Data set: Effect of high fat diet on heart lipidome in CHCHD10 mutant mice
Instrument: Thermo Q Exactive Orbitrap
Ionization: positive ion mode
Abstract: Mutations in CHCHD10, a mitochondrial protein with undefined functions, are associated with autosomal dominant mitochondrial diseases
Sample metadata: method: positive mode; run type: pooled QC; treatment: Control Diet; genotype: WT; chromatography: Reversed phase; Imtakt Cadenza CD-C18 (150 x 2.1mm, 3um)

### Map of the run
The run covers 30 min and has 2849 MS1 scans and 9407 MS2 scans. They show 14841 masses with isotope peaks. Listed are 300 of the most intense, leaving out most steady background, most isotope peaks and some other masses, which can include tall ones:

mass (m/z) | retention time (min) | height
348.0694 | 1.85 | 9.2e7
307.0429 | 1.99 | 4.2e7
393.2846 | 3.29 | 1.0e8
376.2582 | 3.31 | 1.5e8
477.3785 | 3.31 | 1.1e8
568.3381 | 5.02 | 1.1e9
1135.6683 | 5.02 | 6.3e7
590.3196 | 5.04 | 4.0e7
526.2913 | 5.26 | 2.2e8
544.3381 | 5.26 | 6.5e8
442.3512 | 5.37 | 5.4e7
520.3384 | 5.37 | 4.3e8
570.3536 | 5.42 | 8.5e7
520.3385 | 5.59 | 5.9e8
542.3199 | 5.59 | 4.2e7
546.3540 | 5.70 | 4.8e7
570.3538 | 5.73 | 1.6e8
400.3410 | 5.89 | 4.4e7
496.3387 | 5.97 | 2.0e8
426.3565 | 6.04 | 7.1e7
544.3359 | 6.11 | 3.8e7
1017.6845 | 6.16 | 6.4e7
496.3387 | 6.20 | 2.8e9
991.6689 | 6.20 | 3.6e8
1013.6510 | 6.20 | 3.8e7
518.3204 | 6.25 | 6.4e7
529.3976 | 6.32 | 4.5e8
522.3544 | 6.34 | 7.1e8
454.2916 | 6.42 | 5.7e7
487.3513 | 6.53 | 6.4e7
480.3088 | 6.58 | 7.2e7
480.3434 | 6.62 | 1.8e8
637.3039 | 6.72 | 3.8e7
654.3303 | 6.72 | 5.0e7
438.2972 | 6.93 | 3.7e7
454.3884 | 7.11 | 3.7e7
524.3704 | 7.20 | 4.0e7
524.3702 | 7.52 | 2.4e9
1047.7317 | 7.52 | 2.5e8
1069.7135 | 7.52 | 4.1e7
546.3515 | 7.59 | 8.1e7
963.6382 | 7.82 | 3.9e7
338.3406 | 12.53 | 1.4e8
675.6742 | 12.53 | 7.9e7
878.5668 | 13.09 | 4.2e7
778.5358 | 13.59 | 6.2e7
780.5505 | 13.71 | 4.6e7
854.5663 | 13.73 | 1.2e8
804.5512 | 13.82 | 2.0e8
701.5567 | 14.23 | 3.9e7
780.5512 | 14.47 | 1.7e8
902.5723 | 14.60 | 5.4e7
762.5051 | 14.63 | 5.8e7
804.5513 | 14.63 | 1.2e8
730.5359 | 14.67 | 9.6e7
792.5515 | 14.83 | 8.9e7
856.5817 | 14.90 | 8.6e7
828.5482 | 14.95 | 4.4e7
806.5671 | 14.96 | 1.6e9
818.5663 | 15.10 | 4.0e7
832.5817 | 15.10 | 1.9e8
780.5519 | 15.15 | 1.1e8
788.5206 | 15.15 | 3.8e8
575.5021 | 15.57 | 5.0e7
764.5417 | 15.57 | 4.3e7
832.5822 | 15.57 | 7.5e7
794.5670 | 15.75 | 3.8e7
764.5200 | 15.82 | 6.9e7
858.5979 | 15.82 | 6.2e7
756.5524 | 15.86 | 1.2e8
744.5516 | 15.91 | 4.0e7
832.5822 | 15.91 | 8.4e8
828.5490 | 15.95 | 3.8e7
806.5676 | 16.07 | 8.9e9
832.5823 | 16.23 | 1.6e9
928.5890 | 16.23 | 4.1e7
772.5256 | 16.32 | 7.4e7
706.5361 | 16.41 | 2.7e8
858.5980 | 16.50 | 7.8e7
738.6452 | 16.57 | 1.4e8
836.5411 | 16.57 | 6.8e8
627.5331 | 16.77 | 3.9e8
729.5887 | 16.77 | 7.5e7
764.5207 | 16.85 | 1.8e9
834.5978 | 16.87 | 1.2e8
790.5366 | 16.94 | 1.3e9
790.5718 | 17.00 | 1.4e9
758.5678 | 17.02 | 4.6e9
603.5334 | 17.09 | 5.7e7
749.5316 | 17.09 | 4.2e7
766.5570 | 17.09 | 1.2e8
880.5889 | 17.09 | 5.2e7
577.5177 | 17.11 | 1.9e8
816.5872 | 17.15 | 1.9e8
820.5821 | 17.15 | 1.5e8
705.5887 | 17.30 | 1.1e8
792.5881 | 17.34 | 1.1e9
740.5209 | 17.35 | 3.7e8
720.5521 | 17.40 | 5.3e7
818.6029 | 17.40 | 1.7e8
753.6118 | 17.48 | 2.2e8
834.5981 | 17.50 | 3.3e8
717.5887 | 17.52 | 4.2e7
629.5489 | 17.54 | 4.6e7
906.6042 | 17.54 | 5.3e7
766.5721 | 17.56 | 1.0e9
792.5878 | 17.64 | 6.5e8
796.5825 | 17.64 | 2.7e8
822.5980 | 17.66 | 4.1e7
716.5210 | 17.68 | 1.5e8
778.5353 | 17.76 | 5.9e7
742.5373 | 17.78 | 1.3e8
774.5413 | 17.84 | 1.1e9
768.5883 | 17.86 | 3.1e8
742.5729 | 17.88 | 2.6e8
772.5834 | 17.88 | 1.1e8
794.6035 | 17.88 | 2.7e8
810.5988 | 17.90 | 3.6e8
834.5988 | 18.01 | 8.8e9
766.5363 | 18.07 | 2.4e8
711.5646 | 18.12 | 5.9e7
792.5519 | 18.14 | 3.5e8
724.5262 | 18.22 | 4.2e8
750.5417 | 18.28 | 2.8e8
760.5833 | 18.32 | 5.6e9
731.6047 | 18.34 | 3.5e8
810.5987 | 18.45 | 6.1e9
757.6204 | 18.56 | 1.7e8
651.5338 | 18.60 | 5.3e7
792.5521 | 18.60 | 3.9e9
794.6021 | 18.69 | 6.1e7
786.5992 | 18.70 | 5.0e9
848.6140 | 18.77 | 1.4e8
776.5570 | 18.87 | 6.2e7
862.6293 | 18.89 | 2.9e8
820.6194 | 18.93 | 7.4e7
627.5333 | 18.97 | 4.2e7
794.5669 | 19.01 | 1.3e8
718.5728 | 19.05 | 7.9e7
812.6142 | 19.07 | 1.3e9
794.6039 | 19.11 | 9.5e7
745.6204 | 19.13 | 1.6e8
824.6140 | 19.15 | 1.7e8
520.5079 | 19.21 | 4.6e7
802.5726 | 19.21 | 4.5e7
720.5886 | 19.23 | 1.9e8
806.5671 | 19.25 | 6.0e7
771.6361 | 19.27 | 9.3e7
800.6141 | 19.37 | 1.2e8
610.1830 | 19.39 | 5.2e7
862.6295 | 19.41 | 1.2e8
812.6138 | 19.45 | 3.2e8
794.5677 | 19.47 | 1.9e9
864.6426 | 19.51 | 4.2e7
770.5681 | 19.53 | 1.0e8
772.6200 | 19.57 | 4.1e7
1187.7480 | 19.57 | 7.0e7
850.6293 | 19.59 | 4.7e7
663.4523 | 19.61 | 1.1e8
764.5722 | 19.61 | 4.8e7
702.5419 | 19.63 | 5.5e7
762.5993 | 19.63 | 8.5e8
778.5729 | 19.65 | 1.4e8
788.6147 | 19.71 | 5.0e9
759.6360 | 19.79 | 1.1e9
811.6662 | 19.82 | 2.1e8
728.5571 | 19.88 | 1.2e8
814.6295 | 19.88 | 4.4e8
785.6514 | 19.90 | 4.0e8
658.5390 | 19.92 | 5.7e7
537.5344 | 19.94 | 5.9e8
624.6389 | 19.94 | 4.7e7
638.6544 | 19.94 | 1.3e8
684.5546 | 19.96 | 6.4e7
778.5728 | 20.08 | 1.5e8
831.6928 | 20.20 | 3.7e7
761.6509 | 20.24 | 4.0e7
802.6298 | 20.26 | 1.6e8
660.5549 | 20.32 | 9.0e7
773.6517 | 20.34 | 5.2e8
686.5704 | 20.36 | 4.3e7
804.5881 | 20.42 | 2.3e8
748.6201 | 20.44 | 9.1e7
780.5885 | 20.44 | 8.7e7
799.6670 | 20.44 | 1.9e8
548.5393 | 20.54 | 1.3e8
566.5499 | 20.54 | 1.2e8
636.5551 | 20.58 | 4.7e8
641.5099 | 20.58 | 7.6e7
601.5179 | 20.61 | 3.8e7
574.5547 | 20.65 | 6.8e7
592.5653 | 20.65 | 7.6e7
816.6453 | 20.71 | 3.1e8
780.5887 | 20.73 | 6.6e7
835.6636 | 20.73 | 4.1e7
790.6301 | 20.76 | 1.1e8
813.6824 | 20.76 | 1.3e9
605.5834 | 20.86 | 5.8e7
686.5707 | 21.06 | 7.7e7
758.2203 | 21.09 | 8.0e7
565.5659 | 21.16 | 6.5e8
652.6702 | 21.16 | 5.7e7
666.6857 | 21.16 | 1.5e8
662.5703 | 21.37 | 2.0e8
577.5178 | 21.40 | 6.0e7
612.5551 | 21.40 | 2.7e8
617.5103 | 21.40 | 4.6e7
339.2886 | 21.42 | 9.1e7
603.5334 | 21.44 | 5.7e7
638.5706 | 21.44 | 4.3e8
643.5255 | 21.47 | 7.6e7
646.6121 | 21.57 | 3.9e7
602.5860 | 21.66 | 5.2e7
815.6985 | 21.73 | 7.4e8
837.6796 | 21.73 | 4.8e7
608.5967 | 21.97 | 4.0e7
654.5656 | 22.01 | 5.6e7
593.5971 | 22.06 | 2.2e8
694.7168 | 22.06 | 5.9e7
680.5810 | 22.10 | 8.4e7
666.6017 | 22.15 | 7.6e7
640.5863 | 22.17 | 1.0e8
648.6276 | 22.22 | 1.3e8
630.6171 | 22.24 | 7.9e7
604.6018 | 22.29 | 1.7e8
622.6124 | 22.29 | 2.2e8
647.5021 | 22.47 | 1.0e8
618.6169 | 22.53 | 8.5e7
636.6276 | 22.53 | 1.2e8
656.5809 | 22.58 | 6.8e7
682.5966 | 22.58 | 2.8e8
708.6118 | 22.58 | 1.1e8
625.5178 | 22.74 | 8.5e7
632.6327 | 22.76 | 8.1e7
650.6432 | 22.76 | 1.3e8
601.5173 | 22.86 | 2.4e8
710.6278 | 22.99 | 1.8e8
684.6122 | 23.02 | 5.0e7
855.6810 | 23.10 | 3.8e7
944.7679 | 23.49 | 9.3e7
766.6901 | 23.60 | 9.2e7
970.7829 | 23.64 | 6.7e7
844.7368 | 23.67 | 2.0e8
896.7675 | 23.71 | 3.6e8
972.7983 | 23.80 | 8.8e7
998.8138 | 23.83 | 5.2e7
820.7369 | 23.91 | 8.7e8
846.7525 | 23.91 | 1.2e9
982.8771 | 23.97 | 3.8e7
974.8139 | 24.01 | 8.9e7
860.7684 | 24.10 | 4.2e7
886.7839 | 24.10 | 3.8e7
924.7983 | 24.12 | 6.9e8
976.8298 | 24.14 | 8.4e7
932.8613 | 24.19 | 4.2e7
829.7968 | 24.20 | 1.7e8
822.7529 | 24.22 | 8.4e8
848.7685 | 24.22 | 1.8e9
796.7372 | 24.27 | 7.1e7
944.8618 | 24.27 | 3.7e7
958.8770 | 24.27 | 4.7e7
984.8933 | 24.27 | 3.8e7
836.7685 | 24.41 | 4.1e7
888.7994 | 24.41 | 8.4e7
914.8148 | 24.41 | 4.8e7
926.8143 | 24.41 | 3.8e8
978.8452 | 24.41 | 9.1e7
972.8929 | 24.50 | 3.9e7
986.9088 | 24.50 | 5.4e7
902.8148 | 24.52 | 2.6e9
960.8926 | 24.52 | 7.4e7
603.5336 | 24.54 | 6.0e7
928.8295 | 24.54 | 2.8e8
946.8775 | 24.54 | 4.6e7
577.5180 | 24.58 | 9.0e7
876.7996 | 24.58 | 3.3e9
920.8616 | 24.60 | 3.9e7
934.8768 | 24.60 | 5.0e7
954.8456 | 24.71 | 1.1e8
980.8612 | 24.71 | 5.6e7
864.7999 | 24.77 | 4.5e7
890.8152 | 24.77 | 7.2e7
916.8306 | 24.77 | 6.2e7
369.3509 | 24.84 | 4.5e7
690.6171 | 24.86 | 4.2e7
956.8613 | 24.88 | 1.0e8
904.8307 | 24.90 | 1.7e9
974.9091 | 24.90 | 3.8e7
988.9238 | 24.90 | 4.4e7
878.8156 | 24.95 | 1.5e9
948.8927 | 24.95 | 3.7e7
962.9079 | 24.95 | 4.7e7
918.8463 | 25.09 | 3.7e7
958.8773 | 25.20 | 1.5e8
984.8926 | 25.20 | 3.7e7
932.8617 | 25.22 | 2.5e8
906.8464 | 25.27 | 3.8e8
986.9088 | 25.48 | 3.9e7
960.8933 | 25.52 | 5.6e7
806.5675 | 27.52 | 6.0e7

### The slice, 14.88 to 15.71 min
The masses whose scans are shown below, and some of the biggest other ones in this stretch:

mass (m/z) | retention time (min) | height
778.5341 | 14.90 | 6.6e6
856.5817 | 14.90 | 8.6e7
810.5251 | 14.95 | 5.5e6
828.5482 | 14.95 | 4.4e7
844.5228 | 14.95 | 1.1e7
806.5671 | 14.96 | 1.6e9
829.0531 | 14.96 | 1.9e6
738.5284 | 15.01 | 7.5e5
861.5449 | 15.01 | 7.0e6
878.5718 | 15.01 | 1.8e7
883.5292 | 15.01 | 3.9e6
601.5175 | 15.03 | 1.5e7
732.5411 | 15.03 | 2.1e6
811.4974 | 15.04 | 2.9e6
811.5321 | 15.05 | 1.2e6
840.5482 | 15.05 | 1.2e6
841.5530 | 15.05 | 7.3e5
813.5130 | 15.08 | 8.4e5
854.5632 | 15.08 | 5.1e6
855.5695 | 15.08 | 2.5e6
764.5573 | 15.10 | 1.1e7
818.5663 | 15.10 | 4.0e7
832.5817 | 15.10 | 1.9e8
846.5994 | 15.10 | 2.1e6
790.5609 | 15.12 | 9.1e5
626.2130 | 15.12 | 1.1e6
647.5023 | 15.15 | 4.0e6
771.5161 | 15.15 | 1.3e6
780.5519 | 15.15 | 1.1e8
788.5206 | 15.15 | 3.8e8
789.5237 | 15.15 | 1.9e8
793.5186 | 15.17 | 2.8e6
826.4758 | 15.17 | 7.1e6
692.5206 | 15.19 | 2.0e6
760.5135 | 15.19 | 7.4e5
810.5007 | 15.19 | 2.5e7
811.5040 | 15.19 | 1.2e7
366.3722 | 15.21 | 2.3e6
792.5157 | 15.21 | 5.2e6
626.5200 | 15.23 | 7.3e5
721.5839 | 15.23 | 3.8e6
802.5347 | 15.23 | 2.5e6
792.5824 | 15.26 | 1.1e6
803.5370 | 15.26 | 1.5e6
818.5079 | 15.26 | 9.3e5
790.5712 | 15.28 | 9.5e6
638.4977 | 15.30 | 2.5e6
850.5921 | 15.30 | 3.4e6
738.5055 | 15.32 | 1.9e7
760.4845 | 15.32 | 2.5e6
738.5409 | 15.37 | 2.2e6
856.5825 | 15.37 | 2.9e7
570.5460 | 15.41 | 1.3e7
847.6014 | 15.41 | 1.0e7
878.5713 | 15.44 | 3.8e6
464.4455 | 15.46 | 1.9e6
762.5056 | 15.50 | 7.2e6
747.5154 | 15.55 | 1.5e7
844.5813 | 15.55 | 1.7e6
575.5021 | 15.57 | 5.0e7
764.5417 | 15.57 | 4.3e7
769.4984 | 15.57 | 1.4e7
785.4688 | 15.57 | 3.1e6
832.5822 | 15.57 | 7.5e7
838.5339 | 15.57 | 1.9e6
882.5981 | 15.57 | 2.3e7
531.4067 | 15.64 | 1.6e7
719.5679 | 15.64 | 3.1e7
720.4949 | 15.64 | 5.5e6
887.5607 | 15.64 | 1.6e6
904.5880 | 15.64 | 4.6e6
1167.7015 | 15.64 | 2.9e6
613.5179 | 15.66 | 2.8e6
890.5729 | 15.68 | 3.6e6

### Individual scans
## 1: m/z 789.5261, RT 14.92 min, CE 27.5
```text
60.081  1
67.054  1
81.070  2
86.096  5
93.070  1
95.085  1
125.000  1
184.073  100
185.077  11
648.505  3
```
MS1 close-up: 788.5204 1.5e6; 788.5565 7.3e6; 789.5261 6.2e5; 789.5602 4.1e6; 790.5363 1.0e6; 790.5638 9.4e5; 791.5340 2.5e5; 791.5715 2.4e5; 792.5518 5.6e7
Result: Probably PE 40:8, C45H74NO8P, as [M+H]+. The selected precursor is its M+1 isotope peak. (p = 0.89) The spectrum may be mixed.

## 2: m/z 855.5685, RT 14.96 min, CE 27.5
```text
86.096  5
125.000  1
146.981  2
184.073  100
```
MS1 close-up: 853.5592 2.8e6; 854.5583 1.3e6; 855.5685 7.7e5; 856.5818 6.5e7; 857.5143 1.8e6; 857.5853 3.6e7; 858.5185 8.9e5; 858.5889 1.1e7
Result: Best ion formula, uncertain: C48H82NNaO8P+. (p = 0.82) Likely class: Glycerophospholipids. The selected precursor is its M+1 isotope peak.

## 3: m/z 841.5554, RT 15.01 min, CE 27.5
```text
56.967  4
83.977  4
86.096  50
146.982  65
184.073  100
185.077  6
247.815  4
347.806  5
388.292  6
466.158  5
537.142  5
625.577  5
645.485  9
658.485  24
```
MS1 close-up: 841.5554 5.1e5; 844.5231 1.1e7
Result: Best ion formula, uncertain: C47H80NNaO8P+. The selected precursor is its M+1 isotope peak. (p = 0.74)

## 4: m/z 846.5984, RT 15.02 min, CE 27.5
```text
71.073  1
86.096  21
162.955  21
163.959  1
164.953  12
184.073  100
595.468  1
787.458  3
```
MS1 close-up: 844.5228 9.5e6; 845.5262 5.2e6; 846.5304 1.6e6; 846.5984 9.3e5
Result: Ion C49H85NO8P+, likely [M+H]+ of C49H84NO8P; structure open. A better scan would help confirm this. (p = 0.76) The spectrum may be mixed.
Assigned peaks:
86.096 = C5H12N+

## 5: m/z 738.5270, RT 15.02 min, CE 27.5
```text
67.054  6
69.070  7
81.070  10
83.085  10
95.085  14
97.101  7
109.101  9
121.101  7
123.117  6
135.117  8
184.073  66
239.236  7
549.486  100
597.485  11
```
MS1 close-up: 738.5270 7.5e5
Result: Lipid: PG 32:1 (C38H73O10P, [M+NH4]+). Only the total of carbons and double bonds is known.
Assigned peaks:
597.485 = C32H70O7P+
549.486 = C35H65O4+
239.236 = C16H31O+
135.117 = C10H15+
123.117 = C9H15+
121.101 = C9H13+
109.101 = C8H13+
97.101 = C7H13+
95.085 = C7H11+
83.085 = C6H11+
81.070 = C6H9+
69.070 = C5H9+
67.054 = C5H7+

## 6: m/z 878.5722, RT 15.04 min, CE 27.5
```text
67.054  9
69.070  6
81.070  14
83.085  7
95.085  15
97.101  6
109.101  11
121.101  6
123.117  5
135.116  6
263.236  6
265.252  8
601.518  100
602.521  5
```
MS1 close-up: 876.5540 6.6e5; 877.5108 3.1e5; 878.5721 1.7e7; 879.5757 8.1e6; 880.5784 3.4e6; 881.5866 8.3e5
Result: Ion C45H85NO13P+, likely [M+NH4]+ of C45H81O13P; structure open. (p = 0.75).
Assigned peaks:
601.518 = C39H69O4+
265.252 = C18H33O+
263.236 = C18H31O+
135.116 = C10H15+
123.117 = C9H15+
121.101 = C9H13+
109.101 = C8H13+
97.101 = C7H13+
95.085 = C7H11+
83.085 = C6H11+
81.070 = C6H9+
69.070 = C5H9+
67.054 = C5H7+

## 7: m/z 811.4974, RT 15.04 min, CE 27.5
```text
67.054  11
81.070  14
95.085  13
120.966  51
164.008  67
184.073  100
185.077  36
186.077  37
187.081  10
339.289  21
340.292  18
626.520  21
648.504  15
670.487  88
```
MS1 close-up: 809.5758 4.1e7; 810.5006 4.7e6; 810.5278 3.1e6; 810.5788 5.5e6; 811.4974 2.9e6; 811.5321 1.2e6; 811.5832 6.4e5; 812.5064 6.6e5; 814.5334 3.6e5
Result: Fragments with one fitting formula: 95.085 C7H11+, 81.070 C6H9+, 67.054 C5H7+.

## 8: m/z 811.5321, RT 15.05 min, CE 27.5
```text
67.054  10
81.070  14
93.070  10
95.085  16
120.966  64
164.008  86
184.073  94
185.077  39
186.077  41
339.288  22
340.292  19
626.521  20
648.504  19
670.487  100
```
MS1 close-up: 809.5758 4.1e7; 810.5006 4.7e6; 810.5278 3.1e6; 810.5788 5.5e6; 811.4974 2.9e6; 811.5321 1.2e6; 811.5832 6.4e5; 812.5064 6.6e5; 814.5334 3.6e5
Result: The ion is C44H77NO10P+. The selected precursor is its M+1 isotope peak. The spectrum may be mixed.

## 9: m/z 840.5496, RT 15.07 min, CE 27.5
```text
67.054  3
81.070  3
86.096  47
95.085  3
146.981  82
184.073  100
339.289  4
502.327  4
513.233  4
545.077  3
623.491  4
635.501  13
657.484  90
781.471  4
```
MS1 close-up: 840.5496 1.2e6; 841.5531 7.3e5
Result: Best ion formula, uncertain: C47H80NNaO8P+. (p = 0.77).
Assigned peaks:
339.289 = C21H39O3+
146.981 = C2H5NaO4P+
86.096 = C5H12N+

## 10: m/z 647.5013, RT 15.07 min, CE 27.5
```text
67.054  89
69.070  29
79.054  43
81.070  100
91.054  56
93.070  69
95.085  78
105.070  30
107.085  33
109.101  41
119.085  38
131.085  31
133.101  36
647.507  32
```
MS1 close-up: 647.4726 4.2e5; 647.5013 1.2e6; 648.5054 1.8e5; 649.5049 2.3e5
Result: Ion C43H67O4+, likely [M+H-H2O]+ of C43H68O5; structure open. (p = 0.88).
Assigned peaks:
647.507 = C43H67O4+ precursor
133.101 = C10H13+
131.085 = C10H11+
119.085 = C9H11+
109.101 = C8H13+
107.085 = C8H11+
105.070 = C8H9+
95.085 = C7H11+
93.070 = C7H9+
91.054 = C7H7+
81.070 = C6H9+
79.054 = C6H7+
69.070 = C5H9+
67.054 = C5H7+

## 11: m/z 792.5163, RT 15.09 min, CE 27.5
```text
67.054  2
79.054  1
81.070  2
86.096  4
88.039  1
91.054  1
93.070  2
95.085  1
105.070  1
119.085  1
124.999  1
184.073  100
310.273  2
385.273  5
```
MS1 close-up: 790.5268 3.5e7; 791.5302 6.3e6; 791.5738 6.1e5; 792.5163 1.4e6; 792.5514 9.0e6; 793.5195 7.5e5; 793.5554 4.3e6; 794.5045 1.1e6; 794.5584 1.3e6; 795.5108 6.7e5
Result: Tentatively the lipid PC 36:7;O (C44H74NO9P, [M+H]+). (p = 0.66) The spectrum may be mixed.
Assigned peaks:
385.273 = C25H37O3+
86.096 = C5H12N+

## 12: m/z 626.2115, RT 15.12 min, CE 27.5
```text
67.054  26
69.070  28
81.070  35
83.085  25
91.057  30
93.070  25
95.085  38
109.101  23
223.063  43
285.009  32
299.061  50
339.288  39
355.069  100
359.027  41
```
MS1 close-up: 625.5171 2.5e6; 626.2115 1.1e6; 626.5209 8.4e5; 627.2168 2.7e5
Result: Reads as siloxane background ion. (p = 0.95) The spectrum may be mixed.

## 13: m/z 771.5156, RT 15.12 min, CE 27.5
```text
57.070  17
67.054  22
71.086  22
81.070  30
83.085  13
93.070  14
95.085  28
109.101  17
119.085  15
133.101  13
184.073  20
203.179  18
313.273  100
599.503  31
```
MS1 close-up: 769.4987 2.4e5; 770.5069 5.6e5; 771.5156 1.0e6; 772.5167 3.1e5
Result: Ion C42H76O10P+, likely [M+H]+ of C42H75O10P; structure open. (p = 0.89). Likely class: Glycerophospholipids.
Assigned peaks:
599.503 = C39H67O4+
313.273 = C19H37O3+
203.179 = C15H23+
133.101 = C10H13+
119.085 = C9H11+
109.101 = C8H13+
95.085 = C7H11+
93.070 = C7H9+
83.085 = C6H11+
81.070 = C6H9+
71.086 = C5H11+
67.054 = C5H7+
57.070 = C4H9+

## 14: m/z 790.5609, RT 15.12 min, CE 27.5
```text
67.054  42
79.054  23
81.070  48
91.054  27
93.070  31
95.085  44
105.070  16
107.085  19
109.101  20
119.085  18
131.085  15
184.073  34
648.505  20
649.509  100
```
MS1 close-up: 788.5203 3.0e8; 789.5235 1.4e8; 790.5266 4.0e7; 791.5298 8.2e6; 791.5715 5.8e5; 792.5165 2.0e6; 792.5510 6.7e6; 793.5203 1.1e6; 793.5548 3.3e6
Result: Fragments with one fitting formula: 131.085 C10H11+, 119.085 C9H11+, 109.101 C8H13+, 107.085 C8H11+, 105.070 C8H9+, 95.085 C7H11+, 93.070 C7H9+, 91.054 C7H7+, 81.070 C6H9+, 79.054 C6H7+, 67.054 C5H7+. The spectrum may be mixed.

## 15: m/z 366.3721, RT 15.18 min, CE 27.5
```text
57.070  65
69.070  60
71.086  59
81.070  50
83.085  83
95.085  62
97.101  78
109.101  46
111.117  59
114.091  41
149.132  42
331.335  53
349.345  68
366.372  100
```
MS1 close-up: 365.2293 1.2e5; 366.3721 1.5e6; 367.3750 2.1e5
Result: Ion C24H48NO+, likely [M+H]+ of C24H47NO; structure open. (p = 0.95). Likely class: Fatty Acyls.
Assigned peaks:
366.372 = C24H48NO+ precursor
349.345 = C24H45O+ (loss of NH3)
331.335 = C24H43+ (loss of H2O + NH3)
149.132 = C11H17+
114.091 = C6H12NO+
111.117 = C8H15+
109.101 = C8H13+
97.101 = C7H13+
95.085 = C7H11+
83.085 = C6H11+
81.070 = C6H9+
71.086 = C5H11+
69.070 = C5H9+
57.070 = C4H9+

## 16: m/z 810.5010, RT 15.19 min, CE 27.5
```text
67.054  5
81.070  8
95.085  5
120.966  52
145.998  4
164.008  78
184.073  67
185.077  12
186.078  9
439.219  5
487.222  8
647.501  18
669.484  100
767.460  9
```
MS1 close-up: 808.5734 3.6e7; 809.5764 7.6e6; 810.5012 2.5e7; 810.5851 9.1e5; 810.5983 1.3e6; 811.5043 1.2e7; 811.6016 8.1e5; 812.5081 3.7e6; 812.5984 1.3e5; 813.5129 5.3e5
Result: Best ion formula, uncertain: C45H74NNaO8P+. (p = 0.75). Likely class: Glycerophospholipids.
Assigned peaks:
767.460 = C43H69NaO8P+ (loss of C2H5N)
669.484 = C43H66NaO4+
164.008 = C2H8NNaO4P+
145.998 = C2H6NNaO3P+
95.085 = C7H11+
81.070 = C6H9+
67.054 = C5H7+

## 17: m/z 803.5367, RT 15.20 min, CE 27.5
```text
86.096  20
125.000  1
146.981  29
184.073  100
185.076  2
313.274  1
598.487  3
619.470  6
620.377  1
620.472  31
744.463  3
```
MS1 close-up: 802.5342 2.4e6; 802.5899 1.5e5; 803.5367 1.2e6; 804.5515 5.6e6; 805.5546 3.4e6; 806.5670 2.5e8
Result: The ion is C44H78NNaO8P+. (p = 0.97) Likely class: Glycerophospholipids. The selected precursor is its M+1 isotope peak.

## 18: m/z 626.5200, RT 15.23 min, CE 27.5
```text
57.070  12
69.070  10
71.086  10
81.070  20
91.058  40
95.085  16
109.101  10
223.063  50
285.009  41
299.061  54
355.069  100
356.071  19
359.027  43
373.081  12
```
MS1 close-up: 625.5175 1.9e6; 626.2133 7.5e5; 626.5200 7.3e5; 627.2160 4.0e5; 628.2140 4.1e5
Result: Reads as siloxane background ion. (p = 0.95) The spectrum may be mixed.

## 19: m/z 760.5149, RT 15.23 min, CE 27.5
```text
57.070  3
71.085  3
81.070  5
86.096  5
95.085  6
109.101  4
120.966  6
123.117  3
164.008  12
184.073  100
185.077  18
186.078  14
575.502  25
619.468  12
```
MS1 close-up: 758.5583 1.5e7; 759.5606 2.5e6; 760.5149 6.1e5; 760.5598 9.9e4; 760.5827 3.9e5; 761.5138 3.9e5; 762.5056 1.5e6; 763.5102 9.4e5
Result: Fragments with one fitting formula: 95.085 C7H11+, 81.070 C6H9+.

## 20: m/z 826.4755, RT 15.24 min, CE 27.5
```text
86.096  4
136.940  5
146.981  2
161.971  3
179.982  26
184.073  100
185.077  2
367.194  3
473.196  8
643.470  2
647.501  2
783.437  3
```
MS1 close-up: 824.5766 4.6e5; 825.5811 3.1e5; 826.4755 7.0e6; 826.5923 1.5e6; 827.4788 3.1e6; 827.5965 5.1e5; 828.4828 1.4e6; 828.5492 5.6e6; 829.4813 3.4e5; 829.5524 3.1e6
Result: Comes out with scan 16, and the two masses fit one molecule, C45H74NO8P, as [M+Na]+ there and [M+K]+ here. Probably PE 40:8, C45H74NO8P, as [M+K]+. This ion alone may not settle the call. (p = 0.77).
Assigned peaks:
179.982 = C2H8KNO4P+

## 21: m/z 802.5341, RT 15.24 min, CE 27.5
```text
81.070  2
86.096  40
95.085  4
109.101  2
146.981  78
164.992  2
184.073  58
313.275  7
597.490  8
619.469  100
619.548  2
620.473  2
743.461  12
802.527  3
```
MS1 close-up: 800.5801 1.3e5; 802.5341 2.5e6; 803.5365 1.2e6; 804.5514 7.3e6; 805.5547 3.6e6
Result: Ion C44H78NNaO8P+, likely [M+Na]+ of C44H78NO8P; structure open. (p = 0.94). Likely class: Glycerophospholipids.
Assigned peaks:
802.527 = C44H78NNaO8P+ precursor
743.461 = C41H69NaO8P+ (loss of C3H9N)
146.981 = C2H5NaO4P+
95.085 = C7H11+
86.096 = C5H12N+

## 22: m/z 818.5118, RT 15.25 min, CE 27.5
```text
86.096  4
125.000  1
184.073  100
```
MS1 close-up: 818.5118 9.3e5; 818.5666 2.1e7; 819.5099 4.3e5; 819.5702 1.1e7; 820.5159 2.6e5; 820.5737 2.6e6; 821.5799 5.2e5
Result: Comes out with scan 21, and the two masses fit one molecule, C44H78NO8P, as [M+Na]+ there and [M+K]+ here. That would make the ion C44H78KNO8P+.
Assigned peaks:
86.096 = C5H12N+

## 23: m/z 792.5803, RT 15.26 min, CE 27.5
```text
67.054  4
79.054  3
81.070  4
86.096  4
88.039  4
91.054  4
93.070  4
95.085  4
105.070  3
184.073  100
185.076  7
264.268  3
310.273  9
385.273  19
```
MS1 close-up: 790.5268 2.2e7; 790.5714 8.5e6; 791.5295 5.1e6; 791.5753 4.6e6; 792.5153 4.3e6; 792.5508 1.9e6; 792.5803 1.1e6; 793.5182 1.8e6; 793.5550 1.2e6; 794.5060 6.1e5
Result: Tentatively the lipid PC O-38:7 (C46H80NO7P, [M+H]+). The selected precursor is its M+2 isotope peak. (p = 0.64) The spectrum may be mixed.

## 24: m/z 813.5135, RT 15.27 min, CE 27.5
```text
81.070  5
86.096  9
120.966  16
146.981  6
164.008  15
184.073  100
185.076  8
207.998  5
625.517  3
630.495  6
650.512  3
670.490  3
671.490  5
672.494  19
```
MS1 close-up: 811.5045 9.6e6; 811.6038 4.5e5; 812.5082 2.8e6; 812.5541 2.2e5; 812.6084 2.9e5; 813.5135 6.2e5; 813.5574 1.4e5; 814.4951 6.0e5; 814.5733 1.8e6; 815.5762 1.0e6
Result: Losses from the precursor: C2H8NO4P to 672.494. Fragments with one fitting formula: 86.096 C5H12N+.

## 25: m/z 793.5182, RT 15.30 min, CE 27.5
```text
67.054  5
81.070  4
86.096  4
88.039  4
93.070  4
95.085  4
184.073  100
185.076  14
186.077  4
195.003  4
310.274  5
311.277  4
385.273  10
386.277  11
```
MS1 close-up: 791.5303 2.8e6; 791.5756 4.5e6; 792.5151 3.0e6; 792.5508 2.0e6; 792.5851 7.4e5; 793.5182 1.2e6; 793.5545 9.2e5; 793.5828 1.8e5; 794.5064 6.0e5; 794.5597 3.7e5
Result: Probably PS O-38:7, C44H74NO9P, as [M+H]+. The selected precursor is its M+1 isotope peak. (p = 0.70)

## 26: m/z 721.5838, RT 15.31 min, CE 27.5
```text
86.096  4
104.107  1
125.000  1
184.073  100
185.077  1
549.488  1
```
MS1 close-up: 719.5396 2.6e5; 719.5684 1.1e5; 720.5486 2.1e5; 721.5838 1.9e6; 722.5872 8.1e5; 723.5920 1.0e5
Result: Probably SM 34:0;O3, C39H81N2O7P, as [M+H]+. A better scan would help confirm this. (p = 0.78)

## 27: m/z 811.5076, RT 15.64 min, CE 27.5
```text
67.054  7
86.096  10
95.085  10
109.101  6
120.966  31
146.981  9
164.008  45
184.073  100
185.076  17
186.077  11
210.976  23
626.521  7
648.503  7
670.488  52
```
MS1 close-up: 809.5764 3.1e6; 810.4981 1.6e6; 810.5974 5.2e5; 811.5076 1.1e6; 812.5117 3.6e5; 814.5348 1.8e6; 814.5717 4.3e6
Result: Best ion formula, uncertain: C45H74NNaO8P+. (p = 0.74) Likely class: Glycerophospholipids. The selected precursor is its M+1 isotope peak.

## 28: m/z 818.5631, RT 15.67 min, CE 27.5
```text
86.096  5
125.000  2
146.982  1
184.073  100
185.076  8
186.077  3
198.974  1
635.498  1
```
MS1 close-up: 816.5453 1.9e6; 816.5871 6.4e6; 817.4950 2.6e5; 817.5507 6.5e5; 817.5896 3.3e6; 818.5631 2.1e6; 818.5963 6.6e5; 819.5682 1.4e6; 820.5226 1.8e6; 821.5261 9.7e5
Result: Ion C47H81NO8P+, likely [M+H]+ of C47H80NO8P; structure open. (p = 0.94). Likely class: Glycerophospholipids.
Assigned peaks:
86.096 = C5H12N+

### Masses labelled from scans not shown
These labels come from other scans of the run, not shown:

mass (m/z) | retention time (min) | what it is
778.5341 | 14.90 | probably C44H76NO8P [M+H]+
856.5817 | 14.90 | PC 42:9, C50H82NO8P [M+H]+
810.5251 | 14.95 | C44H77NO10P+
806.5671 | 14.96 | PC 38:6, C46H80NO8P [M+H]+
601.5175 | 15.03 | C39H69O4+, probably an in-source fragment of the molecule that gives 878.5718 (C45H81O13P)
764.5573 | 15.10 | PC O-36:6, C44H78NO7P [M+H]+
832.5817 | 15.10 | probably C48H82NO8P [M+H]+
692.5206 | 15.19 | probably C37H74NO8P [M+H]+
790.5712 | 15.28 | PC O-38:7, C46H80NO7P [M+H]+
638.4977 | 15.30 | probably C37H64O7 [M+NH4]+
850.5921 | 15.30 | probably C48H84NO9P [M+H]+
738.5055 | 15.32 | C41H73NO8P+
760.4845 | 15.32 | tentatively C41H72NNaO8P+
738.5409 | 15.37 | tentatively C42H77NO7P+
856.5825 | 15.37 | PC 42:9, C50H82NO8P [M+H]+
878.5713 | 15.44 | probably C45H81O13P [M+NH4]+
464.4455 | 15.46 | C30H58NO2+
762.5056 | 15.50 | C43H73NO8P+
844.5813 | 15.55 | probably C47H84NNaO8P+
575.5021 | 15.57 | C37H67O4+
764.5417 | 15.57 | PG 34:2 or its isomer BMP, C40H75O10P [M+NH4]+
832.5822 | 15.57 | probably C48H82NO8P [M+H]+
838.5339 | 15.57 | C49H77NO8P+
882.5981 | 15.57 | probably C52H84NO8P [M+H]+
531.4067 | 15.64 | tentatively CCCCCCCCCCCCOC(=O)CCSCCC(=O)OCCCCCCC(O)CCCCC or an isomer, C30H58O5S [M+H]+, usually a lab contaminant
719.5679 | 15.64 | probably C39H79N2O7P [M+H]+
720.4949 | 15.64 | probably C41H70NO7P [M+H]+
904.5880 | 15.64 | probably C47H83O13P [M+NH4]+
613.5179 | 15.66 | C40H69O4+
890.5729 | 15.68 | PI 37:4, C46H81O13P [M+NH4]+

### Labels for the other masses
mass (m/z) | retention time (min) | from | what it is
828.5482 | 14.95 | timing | probably [M+Na]+ of the molecule that gives 806.5671 (PC 38:6)
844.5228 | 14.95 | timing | probably [M+K]+ of the molecule that gives 806.5671 (PC 38:6)
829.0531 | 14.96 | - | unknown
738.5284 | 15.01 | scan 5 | PG 32:1 or its isomer BMP, C38H73O10P [M+NH4]+
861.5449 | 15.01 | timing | probably [M+H]+ of the molecule that gives 878.5718 (C45H81O13P)
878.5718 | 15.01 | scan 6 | probably C45H81O13P [M+NH4]+
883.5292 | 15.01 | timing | probably [M+Na]+ of the molecule that gives 878.5718 (C45H81O13P)
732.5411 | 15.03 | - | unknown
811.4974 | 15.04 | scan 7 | unknown
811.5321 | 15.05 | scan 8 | perhaps an isotope peak of C44H77NO10P+
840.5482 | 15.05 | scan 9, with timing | probably [M+Na]+ of the molecule that gives 818.5663 (C47H80NO8P)
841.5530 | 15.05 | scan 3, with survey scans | probably an isotope peak of 840.5482
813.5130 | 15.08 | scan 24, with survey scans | probably an isotope peak of 810.5007
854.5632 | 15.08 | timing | probably [M+Na]+ of the molecule that gives 832.5817 (C48H82NO8P)
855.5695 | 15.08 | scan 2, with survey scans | probably an isotope peak of 854.5632
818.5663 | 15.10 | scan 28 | probably C47H80NO8P [M+H]+
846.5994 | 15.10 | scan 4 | probably C49H84NO8P [M+H]+ (the spectrum may be mixed)
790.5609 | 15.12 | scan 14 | unknown
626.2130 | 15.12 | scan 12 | probably a siloxane background ion
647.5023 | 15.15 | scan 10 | probably C43H68O5 [M+H-H2O]+
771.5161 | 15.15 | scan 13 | probably C42H75O10P [M+H]+
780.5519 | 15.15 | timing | probably [M+H]+ of the molecule that gives 802.5347 (C44H78NO8P)
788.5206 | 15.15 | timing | probably [M+H]+ of the molecule that gives 826.4758 (likely PE 40:8)
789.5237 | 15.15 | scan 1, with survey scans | probably an isotope peak of 788.5206
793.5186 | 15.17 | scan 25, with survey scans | probably an isotope peak of 792.5157
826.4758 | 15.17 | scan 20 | likely PE 40:8, C45H74NO8P [M+K]+
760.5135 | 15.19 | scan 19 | unknown
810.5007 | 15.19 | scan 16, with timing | probably [M+Na]+ of the molecule that gives 826.4758 (likely PE 40:8)
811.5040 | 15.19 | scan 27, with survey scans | probably an isotope peak of 810.5007
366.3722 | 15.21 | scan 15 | probably C24H47NO [M+H]+
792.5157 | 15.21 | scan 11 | tentatively PC 36:7;O, C44H74NO9P [M+H]+ (the spectrum may be mixed)
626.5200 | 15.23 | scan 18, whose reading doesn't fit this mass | unknown
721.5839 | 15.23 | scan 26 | likely SM 34:0;O3, C39H81N2O7P [M+H]+
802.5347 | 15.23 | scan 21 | probably C44H78NO8P [M+Na]+
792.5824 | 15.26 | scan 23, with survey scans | probably an isotope peak of 790.5712
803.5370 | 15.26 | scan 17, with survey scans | probably an isotope peak of 802.5347
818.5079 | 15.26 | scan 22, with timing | probably [M+K]+ of the molecule that gives 802.5347 (C44H78NO8P)
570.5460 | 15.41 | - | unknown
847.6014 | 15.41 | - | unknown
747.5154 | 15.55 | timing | probably [M+H]+ of the molecule that gives 764.5417 (PG 34:2 or its isomer BMP)
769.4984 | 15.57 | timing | probably [M+Na]+ of the molecule that gives 764.5417 (PG 34:2 or its isomer BMP)
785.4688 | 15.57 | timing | probably [M+K]+ of the molecule that gives 764.5417 (PG 34:2 or its isomer BMP)
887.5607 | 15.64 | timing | probably [M+H]+ of the molecule that gives 904.5880 (C47H83O13P)
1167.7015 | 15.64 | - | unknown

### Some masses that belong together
- At 14.96 min, 3 masses probably come from one molecule, PC 38:6 (C46H80NO8P): 806.5671 [M+H]+, 828.5482 [M+Na]+ and 844.5228 [M+K]+.
- At 15.01 min, 4 masses probably come from one molecule, C45H81O13P: 878.5718 [M+NH4]+, 861.5449 [M+H]+, 883.5292 [M+Na]+ and 601.5175 fragment.
- At 15.10 min, 2 masses probably come from one molecule, C47H80NO8P: 818.5663 [M+H]+ and 840.5482 [M+Na]+.
- At 15.10 min, 2 masses probably come from one molecule, C48H82NO8P: 832.5817 [M+H]+ and 854.5632 [M+Na]+.
- At 15.17 min, 3 masses probably come from one molecule, likely PE 40:8 (C45H74NO8P): 826.4758 [M+K]+, 788.5206 [M+H]+ and 810.5007 [M+Na]+.
- At 15.23 min, 3 masses probably come from one molecule, C44H78NO8P: 802.5347 [M+Na]+, 780.5519 [M+H]+ and 818.5079 [M+K]+.
- At 15.57 min, 4 masses probably come from one molecule, PG 34:2 or its isomer BMP (C40H75O10P): 764.5417 [M+NH4]+, 747.5154 [M+H]+, 769.4984 [M+Na]+ and 785.4688 [M+K]+.
- At 15.64 min, 2 masses probably come from one molecule, C47H83O13P: 904.5880 [M+NH4]+ and 887.5607 [M+H]+.